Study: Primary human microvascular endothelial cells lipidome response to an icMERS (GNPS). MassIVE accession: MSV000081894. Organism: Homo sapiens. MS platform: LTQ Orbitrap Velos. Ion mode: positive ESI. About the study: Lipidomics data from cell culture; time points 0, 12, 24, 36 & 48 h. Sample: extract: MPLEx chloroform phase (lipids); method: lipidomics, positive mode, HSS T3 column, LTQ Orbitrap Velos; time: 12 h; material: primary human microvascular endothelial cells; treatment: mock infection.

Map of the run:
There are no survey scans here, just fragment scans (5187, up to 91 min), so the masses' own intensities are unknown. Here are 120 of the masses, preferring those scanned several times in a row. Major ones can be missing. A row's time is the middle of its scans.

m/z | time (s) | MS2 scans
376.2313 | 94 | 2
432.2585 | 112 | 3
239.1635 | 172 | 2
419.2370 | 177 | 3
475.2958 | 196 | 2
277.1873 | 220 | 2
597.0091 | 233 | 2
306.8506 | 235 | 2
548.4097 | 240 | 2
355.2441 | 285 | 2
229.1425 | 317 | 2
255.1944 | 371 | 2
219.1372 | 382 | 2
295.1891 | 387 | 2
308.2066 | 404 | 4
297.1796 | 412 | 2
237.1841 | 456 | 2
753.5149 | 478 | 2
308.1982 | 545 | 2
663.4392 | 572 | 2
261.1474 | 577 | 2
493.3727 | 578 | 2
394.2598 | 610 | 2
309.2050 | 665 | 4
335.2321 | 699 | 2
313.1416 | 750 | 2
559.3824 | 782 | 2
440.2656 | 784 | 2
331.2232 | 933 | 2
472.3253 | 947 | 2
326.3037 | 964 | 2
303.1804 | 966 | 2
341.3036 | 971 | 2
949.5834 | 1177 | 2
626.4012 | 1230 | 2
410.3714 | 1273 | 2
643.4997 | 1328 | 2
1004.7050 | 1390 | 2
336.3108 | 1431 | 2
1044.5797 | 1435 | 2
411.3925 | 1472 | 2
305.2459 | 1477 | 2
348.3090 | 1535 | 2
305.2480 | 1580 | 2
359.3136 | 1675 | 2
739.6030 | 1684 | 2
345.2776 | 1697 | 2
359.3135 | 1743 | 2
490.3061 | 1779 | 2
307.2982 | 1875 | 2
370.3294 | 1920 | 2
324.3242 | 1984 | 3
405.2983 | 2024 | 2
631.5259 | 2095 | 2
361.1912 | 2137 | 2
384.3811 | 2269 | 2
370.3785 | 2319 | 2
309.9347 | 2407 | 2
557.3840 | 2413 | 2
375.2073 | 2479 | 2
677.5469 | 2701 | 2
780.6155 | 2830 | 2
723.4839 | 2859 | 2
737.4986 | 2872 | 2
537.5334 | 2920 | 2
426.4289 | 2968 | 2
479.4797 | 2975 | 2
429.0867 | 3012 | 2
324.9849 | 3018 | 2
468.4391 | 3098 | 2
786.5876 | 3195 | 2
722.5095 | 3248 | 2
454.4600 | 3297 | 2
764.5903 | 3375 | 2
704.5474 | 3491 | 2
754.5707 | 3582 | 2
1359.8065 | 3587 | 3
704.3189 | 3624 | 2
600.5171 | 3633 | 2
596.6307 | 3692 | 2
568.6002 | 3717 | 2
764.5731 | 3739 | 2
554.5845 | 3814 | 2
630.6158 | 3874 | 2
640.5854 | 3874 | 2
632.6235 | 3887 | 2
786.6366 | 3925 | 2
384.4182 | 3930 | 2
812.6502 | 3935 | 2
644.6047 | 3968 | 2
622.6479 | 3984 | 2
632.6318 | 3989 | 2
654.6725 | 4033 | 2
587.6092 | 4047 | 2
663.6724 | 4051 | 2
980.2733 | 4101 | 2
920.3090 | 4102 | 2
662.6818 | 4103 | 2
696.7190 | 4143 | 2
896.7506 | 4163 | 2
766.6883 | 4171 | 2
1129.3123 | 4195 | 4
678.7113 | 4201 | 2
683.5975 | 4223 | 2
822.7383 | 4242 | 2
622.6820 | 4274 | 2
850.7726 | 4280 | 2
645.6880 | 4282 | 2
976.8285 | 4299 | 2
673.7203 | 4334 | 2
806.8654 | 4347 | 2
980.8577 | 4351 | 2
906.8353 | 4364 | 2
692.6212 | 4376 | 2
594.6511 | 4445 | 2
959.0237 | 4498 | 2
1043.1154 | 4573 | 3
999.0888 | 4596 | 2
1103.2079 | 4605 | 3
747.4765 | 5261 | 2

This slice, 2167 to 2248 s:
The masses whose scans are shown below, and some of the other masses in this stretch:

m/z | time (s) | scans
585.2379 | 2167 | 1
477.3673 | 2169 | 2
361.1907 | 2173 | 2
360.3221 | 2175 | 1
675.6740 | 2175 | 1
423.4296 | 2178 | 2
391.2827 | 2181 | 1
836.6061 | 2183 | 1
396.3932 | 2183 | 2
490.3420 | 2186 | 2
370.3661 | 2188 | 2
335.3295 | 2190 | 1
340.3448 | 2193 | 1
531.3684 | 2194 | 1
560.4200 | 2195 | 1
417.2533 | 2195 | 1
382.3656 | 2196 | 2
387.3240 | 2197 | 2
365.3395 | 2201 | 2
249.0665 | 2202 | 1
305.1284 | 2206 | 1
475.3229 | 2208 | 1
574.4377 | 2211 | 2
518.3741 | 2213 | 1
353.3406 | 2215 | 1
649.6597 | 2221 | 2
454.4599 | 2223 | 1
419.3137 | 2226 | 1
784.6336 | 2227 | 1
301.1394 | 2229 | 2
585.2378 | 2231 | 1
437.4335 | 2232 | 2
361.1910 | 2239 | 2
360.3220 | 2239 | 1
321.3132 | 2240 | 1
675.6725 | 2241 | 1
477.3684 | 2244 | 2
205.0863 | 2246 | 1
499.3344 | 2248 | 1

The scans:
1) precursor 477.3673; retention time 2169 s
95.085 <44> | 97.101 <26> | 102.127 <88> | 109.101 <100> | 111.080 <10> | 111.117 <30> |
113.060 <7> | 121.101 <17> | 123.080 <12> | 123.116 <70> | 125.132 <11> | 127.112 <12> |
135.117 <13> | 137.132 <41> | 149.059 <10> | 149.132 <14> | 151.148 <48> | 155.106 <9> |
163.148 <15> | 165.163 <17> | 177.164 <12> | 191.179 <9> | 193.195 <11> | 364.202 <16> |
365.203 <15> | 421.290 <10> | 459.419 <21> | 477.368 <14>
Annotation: Formula candidates: C28H49N2O4+ 0.56. Top candidate: [M+H]+ of C28H48N2O4. Under C28H49N2O4+: assigned product ions: 193.195 C14H25+, 191.179 C14H23+, 165.163 C12H21+, 163.148 C12H19+, 155.106 C9H15O2+, 151.148 C11H19+, 149.132 C11H17+, 149.059 C9H9O2+, 137.132 C10H17+, 135.117 C10H15+, 127.112 C8H15O+, 125.132 C9H17+, 123.116 C9H15+, 123.080 C8H11O+, 121.101 C9H13+, 113.060 C6H9O2+, 111.117 C8H15+, 111.080 C7H11O+, 109.101 C8H13+, 102.127 C6H16N+, 97.101 C7H13+, 95.085 C7H11+.

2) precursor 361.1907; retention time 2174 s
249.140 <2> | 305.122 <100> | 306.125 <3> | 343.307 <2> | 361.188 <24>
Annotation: Tentative composition C21H30O3P+. A better scan would help confirm this. Some main peaks are unassigned, so the spectrum may be mixed.

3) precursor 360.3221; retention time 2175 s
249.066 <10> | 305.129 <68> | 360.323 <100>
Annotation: Ion formula C22H43NNaO+; adduct and structure open. This ion alone may not settle the call.

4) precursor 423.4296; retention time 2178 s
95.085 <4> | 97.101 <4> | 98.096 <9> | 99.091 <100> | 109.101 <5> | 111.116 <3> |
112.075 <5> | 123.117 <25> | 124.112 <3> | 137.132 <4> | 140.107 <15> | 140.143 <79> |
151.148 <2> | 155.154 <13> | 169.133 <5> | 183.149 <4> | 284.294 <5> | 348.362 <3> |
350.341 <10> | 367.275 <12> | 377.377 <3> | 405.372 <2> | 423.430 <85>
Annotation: [M+H]+ of C27H54N2O; a weak lead is N-(2,2,6,6-tetramethylpiperidin-4-yl)octadecanamide, CCCCCCCCCCCCCCCCCC(=O)NC1CC(C)(C)NC(C)(C)C1 or something close to it.
Peak assignments: 95.085 = C7H11+ | 98.096 = C6H12N+ | 99.091 = C5H11N2+ | 109.101 = C8H13+ | 112.075 = C6H10NO+ | 123.117 = C9H15+ | 137.132 = C10H17+ | 140.107 = C8H14NO+ | 140.143 = C9H18N+ | 155.154 = C9H19N2+ | 169.133 = C9H17N2O+ | 183.149 = C10H19N2O+ | 284.294 = C18H38NO+ | 350.341 = C23H44NO+ | 423.430 = C27H55N2O+ precursor

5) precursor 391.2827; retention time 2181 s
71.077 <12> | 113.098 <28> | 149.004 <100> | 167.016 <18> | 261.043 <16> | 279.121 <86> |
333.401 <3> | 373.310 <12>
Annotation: Tentative composition C24H39O4+. A better scan would help confirm this. Some main peaks are unassigned, so the spectrum may be mixed.

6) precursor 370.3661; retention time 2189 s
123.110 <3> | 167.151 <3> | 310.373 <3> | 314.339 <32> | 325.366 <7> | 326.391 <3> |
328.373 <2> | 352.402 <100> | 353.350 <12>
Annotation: Tentative composition C23H48NO2+. Some main peaks are unassigned, so the spectrum may be mixed.

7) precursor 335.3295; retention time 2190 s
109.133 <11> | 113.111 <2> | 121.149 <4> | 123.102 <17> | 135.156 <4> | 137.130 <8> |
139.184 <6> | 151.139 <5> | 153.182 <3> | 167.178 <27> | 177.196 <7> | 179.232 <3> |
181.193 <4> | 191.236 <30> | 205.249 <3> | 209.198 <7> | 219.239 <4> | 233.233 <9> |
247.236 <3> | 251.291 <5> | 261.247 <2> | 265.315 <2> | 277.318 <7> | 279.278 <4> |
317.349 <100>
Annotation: Ion formula C23H43O+; adduct and structure open. A better scan would help confirm this. Some main peaks are unassigned, so the spectrum may be mixed.

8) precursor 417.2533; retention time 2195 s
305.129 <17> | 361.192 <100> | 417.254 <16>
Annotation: C25H38O3P+; most likely C25H37O3P as [M+H]+. No structure assigned.
Peak assignments: 305.129 = C17H22O3P+ | 361.192 = C21H30O3P+ | 417.254 = C25H38O3P+ precursor
Possible structures for C25H37O3P [M+H]+ (probability): CC(C)(C)c1ccc(OP(C)(=O)Oc2ccc(C(C)(C)C)cc2C(C)(C)C)cc1 (in silico) (8%) | Cc1ccc(OP(O)Oc2ccc(C(C)(C)C)cc2C(C)(C)C)c(C(C)(C)C)c1 (5%) | Cc1cc(C(C)(C)C)ccc1OP(O)Oc1ccc(C(C)(C)C)cc1C(C)(C)C (4%) | not listed (83%)

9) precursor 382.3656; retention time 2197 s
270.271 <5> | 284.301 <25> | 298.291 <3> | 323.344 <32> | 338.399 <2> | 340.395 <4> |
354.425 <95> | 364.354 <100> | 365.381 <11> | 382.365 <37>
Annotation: Ion formula C24H48NO2+; adduct and structure open. A better scan would help confirm this. Some main peaks are unassigned, so the spectrum may be mixed.

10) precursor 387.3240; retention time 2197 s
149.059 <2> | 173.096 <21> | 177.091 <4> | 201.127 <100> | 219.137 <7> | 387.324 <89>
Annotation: Tentative composition C26H43O2+.
Peak assignments: 173.096 = C12H13O+ | 201.127 = C14H17O+ | 219.137 = C14H19O2+ | 387.324 = C26H43O2+ precursor

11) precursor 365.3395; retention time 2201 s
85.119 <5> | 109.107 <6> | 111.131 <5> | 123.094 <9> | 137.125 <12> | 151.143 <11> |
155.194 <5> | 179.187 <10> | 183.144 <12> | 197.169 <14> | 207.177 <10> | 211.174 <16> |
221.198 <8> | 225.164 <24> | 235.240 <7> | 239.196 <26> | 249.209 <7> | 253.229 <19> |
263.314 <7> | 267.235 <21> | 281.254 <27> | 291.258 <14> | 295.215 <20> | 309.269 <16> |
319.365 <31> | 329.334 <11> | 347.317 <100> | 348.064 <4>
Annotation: Ion formula C24H45O2+; adduct and structure open. A better scan would help confirm this. Some main peaks are unassigned, so the spectrum may be mixed.

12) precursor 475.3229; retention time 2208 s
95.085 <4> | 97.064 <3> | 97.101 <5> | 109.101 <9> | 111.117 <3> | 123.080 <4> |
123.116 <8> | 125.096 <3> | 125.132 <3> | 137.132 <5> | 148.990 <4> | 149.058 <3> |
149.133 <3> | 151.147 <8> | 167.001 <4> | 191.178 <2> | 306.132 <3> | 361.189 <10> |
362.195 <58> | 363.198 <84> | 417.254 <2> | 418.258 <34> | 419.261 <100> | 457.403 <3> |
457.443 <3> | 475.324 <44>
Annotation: Losses from the precursor: C4H8 to 419.261. Small ions: 151.147 C11H19+, 137.132 C10H17+, 123.116 C9H15+, 109.101 C8H13+.

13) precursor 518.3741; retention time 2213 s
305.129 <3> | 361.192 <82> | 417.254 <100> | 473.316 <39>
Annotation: Losses from the precursor: C2H7N to 473.316. Formula candidates: C31H53NO3P+ 0.23.

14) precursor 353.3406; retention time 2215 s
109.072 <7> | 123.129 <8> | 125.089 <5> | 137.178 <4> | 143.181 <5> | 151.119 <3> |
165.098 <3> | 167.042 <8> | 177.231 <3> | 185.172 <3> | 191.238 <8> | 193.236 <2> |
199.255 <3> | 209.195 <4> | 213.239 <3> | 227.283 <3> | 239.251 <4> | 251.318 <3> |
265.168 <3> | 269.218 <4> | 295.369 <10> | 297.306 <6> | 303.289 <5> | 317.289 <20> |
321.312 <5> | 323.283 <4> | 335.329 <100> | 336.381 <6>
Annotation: Tentatively the lipid FA 23:1 (C23H44O2, [M+H]+).
Peak assignments: 335.329 = C23H43O+

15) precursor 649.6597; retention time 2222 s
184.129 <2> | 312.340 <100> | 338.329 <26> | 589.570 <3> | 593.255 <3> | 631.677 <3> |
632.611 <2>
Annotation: Tentative composition C42H85N2O2+. A better scan would help confirm this.

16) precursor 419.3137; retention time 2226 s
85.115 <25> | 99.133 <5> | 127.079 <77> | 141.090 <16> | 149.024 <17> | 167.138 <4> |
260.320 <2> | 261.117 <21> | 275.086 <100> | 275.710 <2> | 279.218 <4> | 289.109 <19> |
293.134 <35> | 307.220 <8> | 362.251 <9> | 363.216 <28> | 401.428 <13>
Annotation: Tentative composition C26H43O4+. Some main peaks are unassigned, so the spectrum may be mixed.

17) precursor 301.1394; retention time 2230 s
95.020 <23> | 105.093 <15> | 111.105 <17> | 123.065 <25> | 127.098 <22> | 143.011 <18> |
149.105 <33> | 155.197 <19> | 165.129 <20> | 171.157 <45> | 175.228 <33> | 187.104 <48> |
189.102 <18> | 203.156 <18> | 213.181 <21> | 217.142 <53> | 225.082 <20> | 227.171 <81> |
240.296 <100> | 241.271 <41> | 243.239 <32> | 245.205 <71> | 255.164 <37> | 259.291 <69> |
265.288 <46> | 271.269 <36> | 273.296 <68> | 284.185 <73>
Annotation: Tentative composition C16H22NaO4+. A better scan would help confirm this.

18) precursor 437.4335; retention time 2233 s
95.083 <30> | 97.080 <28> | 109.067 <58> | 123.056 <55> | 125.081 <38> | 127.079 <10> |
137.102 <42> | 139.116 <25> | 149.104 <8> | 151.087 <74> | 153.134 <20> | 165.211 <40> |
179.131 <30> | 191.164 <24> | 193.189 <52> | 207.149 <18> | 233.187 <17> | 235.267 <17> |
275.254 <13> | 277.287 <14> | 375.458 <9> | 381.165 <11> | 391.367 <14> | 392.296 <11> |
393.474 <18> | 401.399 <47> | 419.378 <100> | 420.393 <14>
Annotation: Ion formula C29H57O2+; adduct and structure open. A better scan would help confirm this. Some main peaks are unassigned, so the spectrum may be mixed.

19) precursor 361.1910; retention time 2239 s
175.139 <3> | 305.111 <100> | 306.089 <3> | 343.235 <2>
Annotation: Tentative composition C21H30O3P+. A better scan would help confirm this. Some main peaks are unassigned, so the spectrum may be mixed.

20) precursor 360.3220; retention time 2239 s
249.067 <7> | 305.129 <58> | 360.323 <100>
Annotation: Ion formula C22H43NNaO+; adduct and structure open. This ion alone may not settle the call.

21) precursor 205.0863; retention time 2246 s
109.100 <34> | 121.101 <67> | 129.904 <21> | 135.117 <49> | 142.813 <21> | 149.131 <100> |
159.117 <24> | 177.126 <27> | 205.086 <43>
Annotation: Not annotated.

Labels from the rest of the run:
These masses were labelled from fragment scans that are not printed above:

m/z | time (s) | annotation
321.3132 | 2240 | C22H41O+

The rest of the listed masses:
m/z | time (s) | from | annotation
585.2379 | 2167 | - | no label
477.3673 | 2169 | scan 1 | no label
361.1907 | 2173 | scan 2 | tentatively C21H30O3P+ (the spectrum may be mixed)
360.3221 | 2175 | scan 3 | probably C22H43NNaO+
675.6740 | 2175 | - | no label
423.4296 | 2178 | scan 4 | tentatively N-(2,2,6,6-tetramethylpiperidin-4-yl)octadecanamide or an isomer, C27H54N2O [M+H]+, usually a lab contaminant
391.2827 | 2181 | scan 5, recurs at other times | tentatively C24H39O4+ (the spectrum may be mixed) (perhaps background, or a peak's tail)
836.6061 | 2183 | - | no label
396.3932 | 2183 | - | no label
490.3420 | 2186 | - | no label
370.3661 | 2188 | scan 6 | tentatively C23H48NO2+ (the spectrum may be mixed)
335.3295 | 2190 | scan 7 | probably C23H43O+ (the spectrum may be mixed)
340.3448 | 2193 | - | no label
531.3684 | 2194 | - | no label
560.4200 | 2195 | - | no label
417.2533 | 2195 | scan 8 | probably C25H37O3P [M+H]+
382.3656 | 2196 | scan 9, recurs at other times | probably C24H48NO2+ (the spectrum may be mixed) (perhaps background, or a peak's tail)
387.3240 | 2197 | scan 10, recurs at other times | tentatively C26H43O2+ (perhaps background, or a peak's tail)
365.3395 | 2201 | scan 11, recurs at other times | probably C24H45O2+ (the spectrum may be mixed) (perhaps background, or a peak's tail)
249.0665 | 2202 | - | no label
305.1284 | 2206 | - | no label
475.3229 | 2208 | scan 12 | no label
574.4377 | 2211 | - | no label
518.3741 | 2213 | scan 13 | no label
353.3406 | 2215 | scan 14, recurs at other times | tentatively FA 23:1, C23H44O2 [M+H]+ (perhaps background, or a peak's tail)
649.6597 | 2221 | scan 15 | tentatively C42H85N2O2+
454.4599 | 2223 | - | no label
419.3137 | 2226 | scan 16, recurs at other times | tentatively C26H43O4+ (the spectrum may be mixed) (perhaps background, or a peak's tail)
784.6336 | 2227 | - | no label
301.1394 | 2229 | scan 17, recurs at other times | tentatively C16H22NaO4+ (perhaps background, or a peak's tail)
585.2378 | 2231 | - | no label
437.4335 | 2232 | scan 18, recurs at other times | probably C29H57O2+ (the spectrum may be mixed) (perhaps background, or a peak's tail)
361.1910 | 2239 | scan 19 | tentatively C21H30O3P+ (the spectrum may be mixed)
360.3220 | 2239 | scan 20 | probably C22H43NNaO+
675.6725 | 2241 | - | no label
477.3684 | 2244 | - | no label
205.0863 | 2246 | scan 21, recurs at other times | no label (perhaps background, or a peak's tail)
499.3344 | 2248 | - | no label